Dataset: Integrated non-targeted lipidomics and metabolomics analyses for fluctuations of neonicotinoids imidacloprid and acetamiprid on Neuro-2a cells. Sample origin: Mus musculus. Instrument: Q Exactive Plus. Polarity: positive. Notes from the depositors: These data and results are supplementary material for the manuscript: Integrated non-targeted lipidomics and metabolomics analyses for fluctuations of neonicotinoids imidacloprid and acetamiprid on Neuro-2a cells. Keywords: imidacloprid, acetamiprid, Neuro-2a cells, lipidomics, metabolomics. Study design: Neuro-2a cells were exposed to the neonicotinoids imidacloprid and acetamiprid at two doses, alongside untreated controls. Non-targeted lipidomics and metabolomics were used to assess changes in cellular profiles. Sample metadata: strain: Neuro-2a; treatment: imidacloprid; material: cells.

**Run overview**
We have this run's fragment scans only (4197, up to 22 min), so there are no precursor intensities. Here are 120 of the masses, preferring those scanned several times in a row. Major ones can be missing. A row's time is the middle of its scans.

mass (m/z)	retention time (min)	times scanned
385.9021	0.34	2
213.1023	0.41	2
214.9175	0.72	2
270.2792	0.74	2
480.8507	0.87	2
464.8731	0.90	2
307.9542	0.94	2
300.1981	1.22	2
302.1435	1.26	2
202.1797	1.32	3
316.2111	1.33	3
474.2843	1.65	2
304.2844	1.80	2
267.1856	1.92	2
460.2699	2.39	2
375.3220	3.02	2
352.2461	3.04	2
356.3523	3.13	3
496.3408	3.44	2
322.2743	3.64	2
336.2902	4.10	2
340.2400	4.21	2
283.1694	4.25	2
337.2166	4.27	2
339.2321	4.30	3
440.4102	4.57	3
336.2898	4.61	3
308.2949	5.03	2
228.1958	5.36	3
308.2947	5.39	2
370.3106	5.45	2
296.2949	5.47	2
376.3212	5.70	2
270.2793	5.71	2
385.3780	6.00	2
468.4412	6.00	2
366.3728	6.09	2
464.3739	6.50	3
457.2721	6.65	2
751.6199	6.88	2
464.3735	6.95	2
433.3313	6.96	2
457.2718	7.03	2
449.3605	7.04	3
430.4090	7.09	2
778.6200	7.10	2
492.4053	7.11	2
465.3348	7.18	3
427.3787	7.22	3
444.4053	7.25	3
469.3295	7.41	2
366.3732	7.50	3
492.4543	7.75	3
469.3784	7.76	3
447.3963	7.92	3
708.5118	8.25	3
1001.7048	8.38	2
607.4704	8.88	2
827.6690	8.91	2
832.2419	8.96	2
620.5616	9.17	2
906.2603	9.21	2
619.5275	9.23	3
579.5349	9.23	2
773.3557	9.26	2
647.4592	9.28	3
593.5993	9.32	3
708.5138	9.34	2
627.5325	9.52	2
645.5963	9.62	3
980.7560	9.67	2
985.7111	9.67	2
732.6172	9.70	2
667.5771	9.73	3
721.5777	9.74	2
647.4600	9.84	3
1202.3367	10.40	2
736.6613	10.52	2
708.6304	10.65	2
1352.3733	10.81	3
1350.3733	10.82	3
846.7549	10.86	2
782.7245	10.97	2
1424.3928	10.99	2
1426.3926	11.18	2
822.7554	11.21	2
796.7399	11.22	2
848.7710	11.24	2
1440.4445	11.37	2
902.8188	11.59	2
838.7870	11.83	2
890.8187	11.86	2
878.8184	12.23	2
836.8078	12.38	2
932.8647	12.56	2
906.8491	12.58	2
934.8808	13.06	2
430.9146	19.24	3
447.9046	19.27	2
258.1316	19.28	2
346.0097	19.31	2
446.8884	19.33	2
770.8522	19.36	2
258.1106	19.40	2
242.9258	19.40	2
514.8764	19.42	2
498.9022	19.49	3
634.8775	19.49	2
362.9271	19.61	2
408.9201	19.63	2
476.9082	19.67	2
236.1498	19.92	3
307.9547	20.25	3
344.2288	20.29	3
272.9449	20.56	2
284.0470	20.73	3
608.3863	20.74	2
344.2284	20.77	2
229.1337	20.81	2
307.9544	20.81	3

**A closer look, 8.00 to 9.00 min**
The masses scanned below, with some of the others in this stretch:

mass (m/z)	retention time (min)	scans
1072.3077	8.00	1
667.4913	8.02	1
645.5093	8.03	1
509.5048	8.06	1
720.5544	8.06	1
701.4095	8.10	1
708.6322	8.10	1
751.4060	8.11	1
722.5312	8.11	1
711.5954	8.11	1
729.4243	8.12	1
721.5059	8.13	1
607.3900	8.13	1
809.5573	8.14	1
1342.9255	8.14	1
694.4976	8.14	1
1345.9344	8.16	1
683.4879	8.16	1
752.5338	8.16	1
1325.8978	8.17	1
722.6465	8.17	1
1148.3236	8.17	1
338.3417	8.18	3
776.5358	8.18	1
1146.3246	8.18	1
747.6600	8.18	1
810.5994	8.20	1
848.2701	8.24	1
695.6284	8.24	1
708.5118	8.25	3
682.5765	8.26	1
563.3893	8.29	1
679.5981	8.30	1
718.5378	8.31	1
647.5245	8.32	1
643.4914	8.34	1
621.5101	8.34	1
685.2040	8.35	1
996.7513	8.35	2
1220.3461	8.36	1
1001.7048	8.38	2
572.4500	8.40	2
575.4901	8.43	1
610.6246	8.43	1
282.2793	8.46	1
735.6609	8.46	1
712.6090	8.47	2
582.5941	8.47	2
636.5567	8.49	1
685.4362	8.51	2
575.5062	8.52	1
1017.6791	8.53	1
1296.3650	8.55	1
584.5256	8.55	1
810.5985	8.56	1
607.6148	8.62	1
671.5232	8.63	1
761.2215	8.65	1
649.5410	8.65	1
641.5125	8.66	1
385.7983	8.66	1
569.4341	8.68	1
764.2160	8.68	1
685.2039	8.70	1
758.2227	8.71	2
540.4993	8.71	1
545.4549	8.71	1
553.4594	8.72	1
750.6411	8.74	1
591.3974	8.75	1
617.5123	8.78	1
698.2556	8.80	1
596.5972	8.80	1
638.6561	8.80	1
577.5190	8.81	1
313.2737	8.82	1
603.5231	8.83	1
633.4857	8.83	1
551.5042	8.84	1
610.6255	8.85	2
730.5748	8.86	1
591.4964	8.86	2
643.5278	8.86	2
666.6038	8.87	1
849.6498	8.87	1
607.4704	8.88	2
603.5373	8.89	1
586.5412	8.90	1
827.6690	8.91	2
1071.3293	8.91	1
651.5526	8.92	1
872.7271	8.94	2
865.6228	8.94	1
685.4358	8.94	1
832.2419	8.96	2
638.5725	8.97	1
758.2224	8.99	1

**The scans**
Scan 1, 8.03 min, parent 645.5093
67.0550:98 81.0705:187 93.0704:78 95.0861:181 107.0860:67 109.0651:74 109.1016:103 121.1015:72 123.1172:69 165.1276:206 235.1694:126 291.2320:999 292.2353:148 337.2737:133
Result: Ion C40H69O6+, likely [M+H]+ of C40H68O6; structure open.
Assigned peaks:
  m/z 337.2737 C21H37O3+
  m/z 291.2320 C19H31O2+
  m/z 235.1694 C15H23O2+
  m/z 165.1276 C11H17O+
  m/z 121.1015 C9H13+
  m/z 109.1016 C8H13+
  m/z 109.0651 C7H9O+
  m/z 107.0860 C8H11+
  m/z 95.0861 C7H11+
  m/z 93.0704 C7H9+
  m/z 81.0705 C6H9+
  m/z 67.0550 C5H7+

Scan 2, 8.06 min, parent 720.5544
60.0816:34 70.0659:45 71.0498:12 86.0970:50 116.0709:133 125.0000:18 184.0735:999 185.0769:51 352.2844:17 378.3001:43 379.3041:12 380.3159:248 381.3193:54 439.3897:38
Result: phosphatidylcholine; PC 31:0; C39H78NO8P; [M+H]+.
Assigned peaks:
  m/z 380.3159 C23H42NO3+
  m/z 378.3001 C23H40NO3+
  m/z 184.0735 C5H15NO4P+
  m/z 116.0709 C5H10NO2+
  m/z 86.0970 C5H12N+
  m/z 70.0659 C4H8N+

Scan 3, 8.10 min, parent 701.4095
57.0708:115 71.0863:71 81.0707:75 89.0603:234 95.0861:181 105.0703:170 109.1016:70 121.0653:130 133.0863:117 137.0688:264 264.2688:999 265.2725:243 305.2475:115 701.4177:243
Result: Tentative composition C42H63KO4P+. This ion alone may not settle the call. Some main peaks are unassigned, so the spectrum may be mixed.

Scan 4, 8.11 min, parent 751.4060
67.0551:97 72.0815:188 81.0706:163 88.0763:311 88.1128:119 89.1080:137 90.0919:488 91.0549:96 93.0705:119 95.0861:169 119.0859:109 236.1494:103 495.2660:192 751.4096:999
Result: Fragments with one fitting formula: 119.0859 C9H11+, 95.0861 C7H11+, 93.0705 C7H9+, 91.0549 C7H7+, 90.0919 C4H12NO+, 89.1080 C4H13N2+, 88.1128 C5H14N+, 88.0763 C4H10NO+, 81.0706 C6H9+, 72.0815 C4H10N+, 67.0551 C5H7+. Often a marker: 91.0549 (benzyl or tropylium); isomers are possible.

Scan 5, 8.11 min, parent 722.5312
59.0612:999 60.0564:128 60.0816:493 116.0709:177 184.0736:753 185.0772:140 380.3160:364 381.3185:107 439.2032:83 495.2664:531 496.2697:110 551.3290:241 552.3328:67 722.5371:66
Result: Fragments with one fitting formula: 116.0709 C5H10NO2+, 60.0816 C3H10N+, 59.0612 C2H7N2+.

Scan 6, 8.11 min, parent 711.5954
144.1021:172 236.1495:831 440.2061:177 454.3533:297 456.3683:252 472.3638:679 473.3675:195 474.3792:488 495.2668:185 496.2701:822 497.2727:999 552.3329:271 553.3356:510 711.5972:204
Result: Not annotated.

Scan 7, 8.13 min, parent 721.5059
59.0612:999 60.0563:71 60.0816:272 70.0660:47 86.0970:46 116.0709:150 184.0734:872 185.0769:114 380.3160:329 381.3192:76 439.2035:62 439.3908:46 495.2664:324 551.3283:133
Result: Fragments with one fitting formula: 116.0709 C5H10NO2+, 60.0816 C3H10N+, 59.0612 C2H7N2+.

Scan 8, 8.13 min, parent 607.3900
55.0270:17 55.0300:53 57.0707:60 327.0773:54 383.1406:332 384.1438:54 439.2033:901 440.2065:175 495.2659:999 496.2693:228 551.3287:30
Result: Ion C38H56O4P+, likely [M+H]+ of C38H55O4P; structure open. Likely class: Organic phosphoric acids and derivatives.
Structure candidates for C38H55O4P [M+H]+, most likely first:
  CC(C)(C)c1ccc(OP(=O)(Oc2ccc(C(C)(C)C)cc2C(C)(C)C)Oc2ccc(C(C)(C)C)cc2C(C)(C)C)cc1 (in silico): 0.20
  none of these: 0.80
Assigned peaks:
  m/z 495.2659 C30H40O4P+
  m/z 439.2033 C26H32O4P+
  m/z 383.1406 C22H24O4P+
  m/z 57.0707 C4H9+

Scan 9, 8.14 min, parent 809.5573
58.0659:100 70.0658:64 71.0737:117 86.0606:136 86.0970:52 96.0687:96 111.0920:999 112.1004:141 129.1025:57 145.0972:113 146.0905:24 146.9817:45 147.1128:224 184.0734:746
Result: Fragments with one fitting formula: 147.1128 C6H15N2O2+, 145.0972 C6H13N2O2+, 129.1025 C6H13N2O+, 111.0920 C6H11N2+, 86.0970 C5H12N+, 86.0606 C4H8NO+, 70.0658 C4H8N+, 58.0659 C3H8N+.

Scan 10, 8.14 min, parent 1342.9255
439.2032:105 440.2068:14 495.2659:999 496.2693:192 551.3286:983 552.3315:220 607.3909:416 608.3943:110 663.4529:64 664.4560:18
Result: Composition C84H130NO8P2+; not identified further. This ion alone may not settle the call. Some main peaks are unassigned, so the spectrum may be mixed.

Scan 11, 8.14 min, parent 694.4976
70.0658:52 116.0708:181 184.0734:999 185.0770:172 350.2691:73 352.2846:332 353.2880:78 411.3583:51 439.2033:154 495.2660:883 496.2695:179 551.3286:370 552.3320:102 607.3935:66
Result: Fragments with one fitting formula: 116.0708 C5H10NO2+, 70.0658 C4H8N+.

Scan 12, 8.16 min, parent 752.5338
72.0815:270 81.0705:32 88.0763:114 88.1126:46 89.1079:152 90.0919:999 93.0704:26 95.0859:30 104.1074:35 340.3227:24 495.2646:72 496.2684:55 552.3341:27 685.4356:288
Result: Fragments with one fitting formula: 90.0919 C4H12NO+, 89.1079 C4H13N2+, 88.0763 C4H10NO+, 72.0815 C4H10N+.

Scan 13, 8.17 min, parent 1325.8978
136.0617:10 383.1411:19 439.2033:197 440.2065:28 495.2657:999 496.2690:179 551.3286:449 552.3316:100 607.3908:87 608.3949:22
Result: Likely Tris(2,4-di-tert-butylphenyl)phosphate, CC(C)(C)c1ccc(OP(=O)(Oc2ccc(C(C)(C)C)cc2C(C)(C)C)Oc2ccc(C(C)(C)C)cc2C(C)(C)C)c(C(C)(C)C)c1 (C42H63O4P, [2M+H]+). Likely class: Organic phosphoric acids and derivatives. This ion alone may not settle the call.

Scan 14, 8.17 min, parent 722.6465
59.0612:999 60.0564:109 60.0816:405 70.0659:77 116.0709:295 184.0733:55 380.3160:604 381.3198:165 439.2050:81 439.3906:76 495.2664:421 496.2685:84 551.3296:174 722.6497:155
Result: Fragments with one fitting formula: 116.0709 C5H10NO2+, 70.0659 C4H8N+, 60.0816 C3H10N+, 59.0612 C2H7N2+.

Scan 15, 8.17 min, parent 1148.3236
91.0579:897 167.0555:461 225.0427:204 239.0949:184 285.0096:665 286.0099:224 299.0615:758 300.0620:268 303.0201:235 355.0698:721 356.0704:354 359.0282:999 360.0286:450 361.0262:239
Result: Likely siloxane background ion.

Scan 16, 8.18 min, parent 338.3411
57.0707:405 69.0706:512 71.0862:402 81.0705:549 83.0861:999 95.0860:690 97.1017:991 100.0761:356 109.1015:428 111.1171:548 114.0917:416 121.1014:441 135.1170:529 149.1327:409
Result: Ion C22H44NO+, likely [M+H]+ of C22H43NO; structure open. Likely class: Fatty Acyls.
Assigned peaks:
  m/z 149.1327 C11H17+
  m/z 135.1170 C10H15+
  m/z 121.1014 C9H13+
  m/z 114.0917 C6H12NO+
  m/z 111.1171 C8H15+
  m/z 109.1015 C8H13+
  m/z 100.0761 C5H10NO+
  m/z 97.1017 C7H13+
  m/z 95.0860 C7H11+
  m/z 83.0861 C6H11+
  m/z 81.0705 C6H9+
  m/z 71.0862 C5H11+
  m/z 69.0706 C5H9+
  m/z 57.0707 C4H9+

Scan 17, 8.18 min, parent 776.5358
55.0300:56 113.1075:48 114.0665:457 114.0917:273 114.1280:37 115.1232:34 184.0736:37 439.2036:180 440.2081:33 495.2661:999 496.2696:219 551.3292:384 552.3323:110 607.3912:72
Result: Fragments with one fitting formula: 114.0917 C6H12NO+, 114.0665 C4H8N3O+.

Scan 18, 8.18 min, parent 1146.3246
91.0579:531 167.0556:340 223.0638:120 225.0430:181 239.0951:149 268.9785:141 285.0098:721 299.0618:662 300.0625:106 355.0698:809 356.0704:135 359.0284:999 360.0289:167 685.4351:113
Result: Likely siloxane background ion.

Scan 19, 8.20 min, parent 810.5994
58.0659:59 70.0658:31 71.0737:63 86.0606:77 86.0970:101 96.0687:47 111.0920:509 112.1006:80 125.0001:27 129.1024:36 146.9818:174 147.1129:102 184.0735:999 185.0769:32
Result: [M+H]+ of PC 38:4, C46H84NO8P.
Assigned peaks:
  m/z 184.0735 C5H15NO4P+
  m/z 86.0970 C5H12N+
  m/z 86.0606 C4H8NO+
  m/z 58.0659 C3H8N+

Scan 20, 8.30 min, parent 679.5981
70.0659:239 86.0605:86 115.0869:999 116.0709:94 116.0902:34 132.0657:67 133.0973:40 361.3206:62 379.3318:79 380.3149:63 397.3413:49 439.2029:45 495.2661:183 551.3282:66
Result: Ion C41H79N2O5+, likely [M+H]+ of C41H78N2O5; structure open. Likely class: Carboxylic acids and derivatives.
Structure candidates for C41H78N2O5 [M+H]+, most likely first:
  CCCCCCCCC=CCCCCCCCC(=O)OC(CCCCCCCCCCCCCCC)CC(=O)NC(CCCN)C(=O)O (in silico): 0.13
  CCCCCCCCC=CCCCCCCCC(=O)OC(CCCCCCCCC)CCCCCCCC(=O)NC(CCCN)C(=O)O: 0.06
  CCCCCCCCC=CCCCCCCCC(=O)OC(CCCCCC)CCCCCCCCCCC(=O)NC(CCCN)C(=O)O (in silico): 0.03
  none of these: 0.78
Assigned peaks:
  m/z 379.3318 C23H43N2O2+
  m/z 133.0973 C5H13N2O2+
  m/z 132.0657 C5H10NO3+
  m/z 116.0709 C5H10NO2+
  m/z 115.0869 C5H11N2O+
  m/z 86.0605 C4H8NO+
  m/z 70.0659 C4H8N+

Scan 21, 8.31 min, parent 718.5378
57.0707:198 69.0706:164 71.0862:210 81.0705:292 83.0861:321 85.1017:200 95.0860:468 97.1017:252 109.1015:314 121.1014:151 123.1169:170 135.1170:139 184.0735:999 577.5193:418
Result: Composition C39H77NO8P+; not identified further. Likely class: Glycerophospholipids.
Assigned peaks:
  m/z 577.5193 C37H69O4+
  m/z 184.0735 C5H15NO4P+
  m/z 135.1170 C10H15+
  m/z 121.1014 C9H13+
  m/z 109.1015 C8H13+
  m/z 97.1017 C7H13+
  m/z 95.0860 C7H11+
  m/z 85.1017 C6H13+
  m/z 83.0861 C6H11+
  m/z 81.0705 C6H9+
  m/z 71.0862 C5H11+
  m/z 69.0706 C5H9+
  m/z 57.0707 C4H9+

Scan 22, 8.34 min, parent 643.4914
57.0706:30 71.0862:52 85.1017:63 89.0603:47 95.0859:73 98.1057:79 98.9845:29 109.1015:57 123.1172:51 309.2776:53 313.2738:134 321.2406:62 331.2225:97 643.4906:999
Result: Ion C38H68NaO6+, likely [M+Na]+ of C38H68O6; structure open.
Assigned peaks:
  m/z 643.4906 C38H68NaO6+ precursor
  m/z 321.2406 C18H34NaO3+
  m/z 313.2738 C19H37O3+
  m/z 309.2776 C18H38NaO2+
  m/z 109.1015 C8H13+
  m/z 95.0859 C7H11+
  m/z 85.1017 C6H13+
  m/z 71.0862 C5H11+
  m/z 57.0706 C4H9+

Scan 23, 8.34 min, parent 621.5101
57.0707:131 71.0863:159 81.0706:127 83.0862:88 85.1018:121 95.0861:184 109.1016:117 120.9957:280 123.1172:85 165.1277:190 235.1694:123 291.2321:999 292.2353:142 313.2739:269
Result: Comes out with scan 22, and together they fit one molecule, C38H68O6, as [M+Na]+ there and [M+H]+ here. The ion is then C38H69O6+.
Assigned peaks:
  m/z 313.2739 C19H37O3+
  m/z 291.2321 C19H31O2+
  m/z 235.1694 C15H23O2+
  m/z 165.1277 C11H17O+
  m/z 109.1016 C8H13+
  m/z 95.0861 C7H11+
  m/z 85.1018 C6H13+
  m/z 83.0862 C6H11+
  m/z 81.0706 C6H9+
  m/z 71.0863 C5H11+
  m/z 57.0707 C4H9+

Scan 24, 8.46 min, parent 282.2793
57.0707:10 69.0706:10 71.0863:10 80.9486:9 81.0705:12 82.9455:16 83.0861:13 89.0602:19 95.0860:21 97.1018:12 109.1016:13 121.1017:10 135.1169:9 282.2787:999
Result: Composition C18H36NO+; not identified further.
Assigned peaks:
  m/z 282.2787 C18H36NO+ precursor
  m/z 135.1169 C10H15+
  m/z 121.1017 C9H13+
  m/z 109.1016 C8H13+
  m/z 97.1018 C7H13+
  m/z 95.0860 C7H11+
  m/z 83.0861 C6H11+
  m/z 81.0705 C6H9+
  m/z 71.0863 C5H11+
  m/z 69.0706 C5H9+
  m/z 57.0707 C4H9+

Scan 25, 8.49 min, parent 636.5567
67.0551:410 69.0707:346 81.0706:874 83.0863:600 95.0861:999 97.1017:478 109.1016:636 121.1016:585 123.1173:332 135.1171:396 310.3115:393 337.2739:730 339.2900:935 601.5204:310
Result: Composition C39H74NO5+; not identified further. Likely class: Glycerolipids.
Assigned peaks:
  m/z 601.5204 C39H69O4+
  m/z 339.2900 C21H39O3+
  m/z 337.2739 C21H37O3+
  m/z 310.3115 C20H40NO+
  m/z 135.1171 C10H15+
  m/z 121.1016 C9H13+
  m/z 109.1016 C8H13+
  m/z 97.1017 C7H13+
  m/z 95.0861 C7H11+
  m/z 83.0863 C6H11+
  m/z 81.0706 C6H9+
  m/z 69.0707 C5H9+
  m/z 67.0551 C5H7+

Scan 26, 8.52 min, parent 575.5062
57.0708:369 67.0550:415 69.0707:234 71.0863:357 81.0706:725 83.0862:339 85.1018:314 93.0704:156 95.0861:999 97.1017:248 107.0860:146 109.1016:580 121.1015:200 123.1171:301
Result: Ion C37H67O4+, likely [M+H-H2O]+ of C37H68O5; structure open. Likely class: Glycerolipids.
Assigned peaks:
  m/z 121.1015 C9H13+
  m/z 109.1016 C8H13+
  m/z 107.0860 C8H11+
  m/z 97.1017 C7H13+
  m/z 95.0861 C7H11+
  m/z 93.0704 C7H9+
  m/z 85.1018 C6H13+
  m/z 83.0862 C6H11+
  m/z 81.0706 C6H9+
  m/z 71.0863 C5H11+
  m/z 69.0707 C5H9+
  m/z 67.0550 C5H7+
  m/z 57.0708 C4H9+

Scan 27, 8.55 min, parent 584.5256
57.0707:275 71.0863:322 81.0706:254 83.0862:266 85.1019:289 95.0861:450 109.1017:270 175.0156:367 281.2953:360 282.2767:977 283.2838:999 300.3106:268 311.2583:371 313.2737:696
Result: [M+NH4]+ of DG 16:0_16:1, C35H66O5 (rule-based lipid annotation).
Assigned peaks:
  m/z 313.2737 C19H37O3+
  m/z 311.2583 C19H35O3+
  m/z 109.1017 C8H13+
  m/z 95.0861 C7H11+
  m/z 85.1019 C6H13+
  m/z 83.0862 C6H11+
  m/z 81.0706 C6H9+
  m/z 71.0863 C5H11+
  m/z 57.0707 C4H9+

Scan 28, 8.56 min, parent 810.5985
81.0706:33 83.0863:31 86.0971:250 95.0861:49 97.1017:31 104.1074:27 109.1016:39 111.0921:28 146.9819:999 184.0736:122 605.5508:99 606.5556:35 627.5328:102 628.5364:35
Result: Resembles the [M+Na]+ spectrum of PC 34:1 (m/z 782.5670); the precursor differs by +C2H4. (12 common, 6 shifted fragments) Likely C44H86NO8P, observed as [M+Na]+. Likely change: C2H4 more (chain two carbons longer, or two methyls). Treat the relationship as a lead only.
Assigned peaks:
  m/z 627.5328 C39H72NaO4+
  m/z 146.9819 C2H5NaO4P+
  m/z 109.1016 C8H13+
  m/z 97.1017 C7H13+
  m/z 95.0861 C7H11+
  m/z 86.0971 C5H12N+
  m/z 83.0863 C6H11+
  m/z 81.0706 C6H9+

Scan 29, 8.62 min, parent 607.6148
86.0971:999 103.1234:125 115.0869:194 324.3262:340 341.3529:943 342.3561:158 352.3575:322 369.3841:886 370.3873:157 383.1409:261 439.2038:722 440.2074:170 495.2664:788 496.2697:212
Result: Ion C39H79N2O2+, likely [M+H]+ of C39H78N2O2; structure open. Likely class: Fatty Acyls.
Structure candidates for C39H78N2O2 [M+H]+, most likely first:
  CCCCCCCCCCCCCCCCCC(=O)NCCCCCNC(=O)CCCCCCCCCCCCCCC (in silico): 0.19
  none of these: 0.81
Assigned peaks:
  m/z 369.3841 C23H49N2O+
  m/z 352.3575 C23H46NO+
  m/z 341.3529 C21H45N2O+
  m/z 324.3262 C21H42NO+
  m/z 115.0869 C5H11N2O+
  m/z 103.1234 C5H15N2+
  m/z 86.0971 C5H12N+

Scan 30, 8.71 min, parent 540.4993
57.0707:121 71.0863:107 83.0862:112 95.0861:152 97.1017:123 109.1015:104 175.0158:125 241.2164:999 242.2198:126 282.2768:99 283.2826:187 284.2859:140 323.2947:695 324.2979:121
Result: [M+NH4]+ of C33H62O4; a weak lead is [(2S)-1-dodecanoyloxypropan-2-yl] (E)-octadec-9-enoate, CCCCCCCCC=CCCCCCCCC(=O)OC(C)COC(=O)CCCCCCCCCCC or something close to it. Likely class: Fatty Acyls.
Structure candidates for C33H62O4 [M+NH4]+, most likely first:
  [(2S)-1-dodecanoyloxypropan-2-yl] (E)-octadec-9-enoate, CCCCCCCCC=CCCCCCCCC(=O)OC(C)COC(=O)CCCCCCCCCCC: 0.20
  3-undecanoyloxybutan-2-yl (Z)-octadec-9-enoate, CCCCCCCCC=CCCCCCCCC(=O)OC(C)C(C)OC(=O)CCCCCCCCCC: 0.07
  CCCCCCCCC=CCCCCCCCC(=O)OCC(C)OC(=O)CCCCCCCCCCC (in silico): 0.04
  none of these: 0.69
Assigned peaks:
  m/z 323.2947 C21H39O2+
  m/z 241.2164 C15H29O2+
  m/z 109.1015 C8H13+
  m/z 97.1017 C7H13+
  m/z 95.0861 C7H11+
  m/z 83.0862 C6H11+
  m/z 71.0863 C5H11+
  m/z 57.0707 C4H9+

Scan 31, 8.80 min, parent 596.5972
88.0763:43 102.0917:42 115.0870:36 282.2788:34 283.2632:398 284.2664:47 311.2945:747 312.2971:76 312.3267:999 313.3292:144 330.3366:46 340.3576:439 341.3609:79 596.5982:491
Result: Composition C38H78NO3+; not identified further. Likely class: Fatty Acyls.
Assigned peaks:
  m/z 596.5982 C38H78NO3+ precursor
  m/z 340.3576 C22H46NO+
  m/z 330.3366 C20H44NO2+
  m/z 312.3267 C20H42NO+
  m/z 311.2945 C20H39O2+
  m/z 283.2632 C18H35O2+

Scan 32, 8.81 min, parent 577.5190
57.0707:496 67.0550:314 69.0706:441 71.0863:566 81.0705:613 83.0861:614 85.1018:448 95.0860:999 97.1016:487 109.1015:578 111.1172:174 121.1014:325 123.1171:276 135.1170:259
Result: Tentative composition C37H69O4+.
Assigned peaks:
  m/z 135.1170 C10H15+
  m/z 121.1014 C9H13+
  m/z 111.1172 C8H15+
  m/z 109.1015 C8H13+
  m/z 97.1016 C7H13+
  m/z 95.0860 C7H11+
  m/z 85.1018 C6H13+
  m/z 83.0861 C6H11+
  m/z 81.0705 C6H9+
  m/z 71.0863 C5H11+
  m/z 69.0706 C5H9+
  m/z 67.0550 C5H7+
  m/z 57.0707 C4H9+

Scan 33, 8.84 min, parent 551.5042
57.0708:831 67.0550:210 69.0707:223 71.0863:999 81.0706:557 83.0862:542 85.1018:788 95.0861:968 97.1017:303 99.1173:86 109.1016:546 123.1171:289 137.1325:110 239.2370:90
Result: Composition C35H67O4+; not identified further. Likely class: Glycerolipids.
Assigned peaks:
  m/z 239.2370 C16H31O+
  m/z 137.1325 C10H17+
  m/z 109.1016 C8H13+
  m/z 99.1173 C7H15+
  m/z 97.1017 C7H13+
  m/z 95.0861 C7H11+
  m/z 85.1018 C6H13+
  m/z 83.0862 C6H11+
  m/z 81.0706 C6H9+
  m/z 71.0863 C5H11+
  m/z 69.0707 C5H9+
  m/z 67.0550 C5H7+
  m/z 57.0708 C4H9+

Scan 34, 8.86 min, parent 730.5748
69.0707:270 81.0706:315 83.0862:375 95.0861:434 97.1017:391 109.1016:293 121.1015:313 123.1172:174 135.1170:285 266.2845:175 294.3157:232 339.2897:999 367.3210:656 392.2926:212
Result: Composition C41H81NO7P+; not identified further. Likely class: Glycerophospholipids.
Assigned peaks:
  m/z 392.2926 C20H43NO4P+
  m/z 367.3210 C23H43O3+
  m/z 339.2897 C21H39O3+
  m/z 294.3157 C20H40N+
  m/z 266.2845 C18H36N+
  m/z 135.1170 C10H15+
  m/z 121.1015 C9H13+
  m/z 109.1016 C8H13+
  m/z 97.1017 C7H13+
  m/z 95.0861 C7H11+
  m/z 83.0862 C6H11+
  m/z 81.0706 C6H9+
  m/z 69.0707 C5H9+

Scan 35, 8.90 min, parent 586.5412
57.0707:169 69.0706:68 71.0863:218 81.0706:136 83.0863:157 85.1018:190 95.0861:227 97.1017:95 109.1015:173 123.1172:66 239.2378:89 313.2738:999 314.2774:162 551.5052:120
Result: DG 16:0_16:0, C35H68O5, [M+NH4]+; diacylglycerol by its class-specific fragments.
Assigned peaks:
  m/z 551.5052 C35H67O4+
  m/z 313.2738 C19H37O3+
  m/z 239.2378 C16H31O+
  m/z 109.1015 C8H13+
  m/z 97.1017 C7H13+
  m/z 95.0861 C7H11+
  m/z 85.1018 C6H13+
  m/z 83.0863 C6H11+
  m/z 81.0706 C6H9+
  m/z 71.0863 C5H11+
  m/z 69.0706 C5H9+
  m/z 57.0707 C4H9+

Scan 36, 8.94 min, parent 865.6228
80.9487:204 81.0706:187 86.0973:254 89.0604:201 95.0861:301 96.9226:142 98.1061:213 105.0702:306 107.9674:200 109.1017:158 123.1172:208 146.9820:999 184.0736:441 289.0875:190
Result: Fragments with one fitting formula: 109.1017 C8H13+, 105.0702 C8H9+, 95.0861 C7H11+, 89.0604 C4H9O2+, 86.0973 C5H12N+, 81.0706 C6H9+. Often a marker: 89.0604 (polyethylene glycol unit); isomers are possible.

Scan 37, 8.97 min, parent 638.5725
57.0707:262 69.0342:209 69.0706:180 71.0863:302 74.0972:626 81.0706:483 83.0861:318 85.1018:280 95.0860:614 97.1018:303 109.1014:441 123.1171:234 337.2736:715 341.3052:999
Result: Composition C39H76NO5+; not identified further. Likely class: Glycerolipids.
Assigned peaks:
  m/z 341.3052 C21H41O3+
  m/z 109.1014 C8H13+
  m/z 97.1018 C7H13+
  m/z 95.0860 C7H11+
  m/z 85.1018 C6H13+
  m/z 83.0861 C6H11+
  m/z 81.0706 C6H9+
  m/z 71.0863 C5H11+
  m/z 69.0706 C5H9+
  m/z 69.0342 C4H5O+
  m/z 57.0707 C4H9+

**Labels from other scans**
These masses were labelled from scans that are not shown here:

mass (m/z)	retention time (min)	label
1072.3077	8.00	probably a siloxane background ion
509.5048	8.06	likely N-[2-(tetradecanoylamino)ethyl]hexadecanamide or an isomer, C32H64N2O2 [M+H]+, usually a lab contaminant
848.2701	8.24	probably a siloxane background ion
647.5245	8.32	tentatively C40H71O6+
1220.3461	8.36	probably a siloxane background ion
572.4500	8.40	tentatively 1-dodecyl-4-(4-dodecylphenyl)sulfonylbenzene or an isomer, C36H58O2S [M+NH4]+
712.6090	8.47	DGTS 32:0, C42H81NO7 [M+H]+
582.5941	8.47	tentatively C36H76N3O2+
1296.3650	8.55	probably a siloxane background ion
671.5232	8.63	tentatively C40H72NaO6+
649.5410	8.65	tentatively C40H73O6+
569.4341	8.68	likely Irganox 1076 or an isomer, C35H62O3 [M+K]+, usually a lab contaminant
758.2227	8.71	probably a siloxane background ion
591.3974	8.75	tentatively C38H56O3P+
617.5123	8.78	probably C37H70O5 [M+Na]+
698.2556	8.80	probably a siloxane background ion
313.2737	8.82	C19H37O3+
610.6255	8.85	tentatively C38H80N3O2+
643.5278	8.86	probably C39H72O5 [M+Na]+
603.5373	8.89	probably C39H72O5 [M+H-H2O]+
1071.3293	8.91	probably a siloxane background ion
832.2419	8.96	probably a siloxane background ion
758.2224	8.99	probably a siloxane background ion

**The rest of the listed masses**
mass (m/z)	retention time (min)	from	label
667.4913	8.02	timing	probably [M+Na]+ of the molecule that gives 645.5093 (C40H68O6)
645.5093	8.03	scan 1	probably C40H68O6 [M+H]+
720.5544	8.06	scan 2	PC 31:0, C39H78NO8P [M+H]+
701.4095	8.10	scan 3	tentatively C42H63KO4P+ (the spectrum may be mixed)
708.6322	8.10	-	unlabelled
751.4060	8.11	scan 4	unlabelled
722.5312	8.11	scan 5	unlabelled
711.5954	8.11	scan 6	unlabelled
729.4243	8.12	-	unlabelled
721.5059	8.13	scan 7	unlabelled
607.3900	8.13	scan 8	probably C38H55O4P [M+H]+
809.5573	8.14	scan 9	unlabelled
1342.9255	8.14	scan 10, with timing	probably [2M+NH4]+ of the molecule that gives 1325.8978 (likely Tris(2,4-di-tert-butylphenyl)phosphate), usually a lab contaminant
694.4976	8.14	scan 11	unlabelled
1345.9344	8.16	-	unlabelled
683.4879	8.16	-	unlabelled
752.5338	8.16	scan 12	unlabelled
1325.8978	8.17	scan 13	likely Tris(2,4-di-tert-butylphenyl)phosphate, C42H63O4P [2M+H]+, usually a lab contaminant
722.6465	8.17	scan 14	unlabelled
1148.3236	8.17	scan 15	probably a siloxane background ion
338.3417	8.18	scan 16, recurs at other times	probably C22H43NO [M+H]+ (perhaps background, or a peak's tail)
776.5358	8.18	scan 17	unlabelled
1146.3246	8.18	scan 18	probably a siloxane background ion
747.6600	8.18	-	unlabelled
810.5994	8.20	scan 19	PC 38:4, C46H84NO8P [M+H]+
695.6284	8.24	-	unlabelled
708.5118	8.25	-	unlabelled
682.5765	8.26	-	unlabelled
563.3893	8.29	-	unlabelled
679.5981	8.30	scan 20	probably C41H78N2O5 [M+H]+
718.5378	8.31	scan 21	C39H77NO8P+
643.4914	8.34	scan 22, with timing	probably [M+Na]+ of the molecule that gives 621.5101 (C38H68O6)
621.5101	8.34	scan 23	probably C38H68O6 [M+H]+
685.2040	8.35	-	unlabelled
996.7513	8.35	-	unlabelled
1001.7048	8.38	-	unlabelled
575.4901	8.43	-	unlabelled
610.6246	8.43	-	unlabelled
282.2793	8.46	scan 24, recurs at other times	C18H36NO+ (perhaps background, or a peak's tail)
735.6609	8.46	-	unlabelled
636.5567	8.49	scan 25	C39H74NO5+
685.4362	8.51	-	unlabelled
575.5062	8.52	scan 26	probably C37H68O5 [M+H-H2O]+
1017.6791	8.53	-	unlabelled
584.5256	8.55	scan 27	DG 16:0_16:1, C35H66O5 [M+NH4]+
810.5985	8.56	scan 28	probably C44H86NO8P [M+Na]+
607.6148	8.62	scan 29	probably C39H78N2O2 [M+H]+
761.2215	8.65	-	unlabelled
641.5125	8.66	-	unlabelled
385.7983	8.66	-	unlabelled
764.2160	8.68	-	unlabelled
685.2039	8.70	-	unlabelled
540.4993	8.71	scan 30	tentatively [(2S)-1-dodecanoyloxypropan-2-yl] (E)-octadec-9-enoate or an isomer, C33H62O4 [M+NH4]+
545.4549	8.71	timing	probably [M+Na]+ of the molecule that gives 540.4993 (C33H62O4)
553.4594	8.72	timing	probably [M+Na]+ of the molecule that gives 569.4341 (likely Irganox 1076 or an isomer), usually a lab contaminant
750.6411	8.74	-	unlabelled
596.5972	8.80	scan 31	C38H78NO3+
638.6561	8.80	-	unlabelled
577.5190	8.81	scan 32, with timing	probably [M+H-H2O]+ of the molecule that gives 617.5123 (C37H70O5)
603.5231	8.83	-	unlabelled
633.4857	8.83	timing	probably [M+K]+ of the molecule that gives 617.5123 (C37H70O5)
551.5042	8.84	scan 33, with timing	probably [M+H-H2O]+ of the molecule that gives 586.5412 (DG 16:0_16:0)
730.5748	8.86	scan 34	C41H81NO7P+
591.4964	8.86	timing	probably [M+Na]+ of the molecule that gives 586.5412 (DG 16:0_16:0)
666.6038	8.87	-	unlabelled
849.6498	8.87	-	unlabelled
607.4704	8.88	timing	probably [M+K]+ of the molecule that gives 586.5412 (DG 16:0_16:0)
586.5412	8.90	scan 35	DG 16:0_16:0, C35H68O5 [M+NH4]+
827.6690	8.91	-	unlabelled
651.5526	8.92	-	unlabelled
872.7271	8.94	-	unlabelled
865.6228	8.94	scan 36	unlabelled
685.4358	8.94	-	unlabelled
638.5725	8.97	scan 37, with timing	probably [M+NH4]+ of the molecule that gives 603.5373 (C39H72O5)

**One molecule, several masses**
- At 8.03 min, 2 masses probably come from one molecule, C40H68O6: 645.5093 [M+H]+ and 667.4913 [M+Na]+.
- At 8.17 min, 2 masses probably come from one molecule, likely Tris(2,4-di-tert-butylphenyl)phosphate (C42H63O4P), usually a lab contaminant: 1325.8978 [2M+H]+ and 1342.9255 [2M+NH4]+.
- At 8.34 min, 2 masses probably come from one molecule, C38H68O6: 621.5101 [M+H]+ and 643.4914 [M+Na]+.
- At 8.68 min, 2 masses probably come from one molecule, likely Irganox 1076 or an isomer (C35H62O3), usually a lab contaminant: 569.4341 [M+K]+ and 553.4594 [M+Na]+.
- At 8.71 min, 2 masses probably come from one molecule, tentatively [(2S)-1-dodecanoyloxypropan-2-yl] (E)-octadec-9-enoate or an isomer (C33H62O4): 540.4993 [M+NH4]+ and 545.4549 [M+Na]+.
- At 8.78 min, 3 masses probably come from one molecule, C37H70O5: 617.5123 [M+Na]+, 633.4857 [M+K]+ and 577.5190 [M+H-H2O]+.
- At 8.89 min, 2 masses probably come from one molecule, C39H72O5: 603.5373 [M+H-H2O]+ and 638.5725 [M+NH4]+.
- At 8.90 min, 4 masses probably come from one molecule, DG 16:0_16:0 (C35H68O5): 586.5412 [M+NH4]+, 591.4964 [M+Na]+, 607.4704 [M+K]+ and 551.5042 [M+H-H2O]+.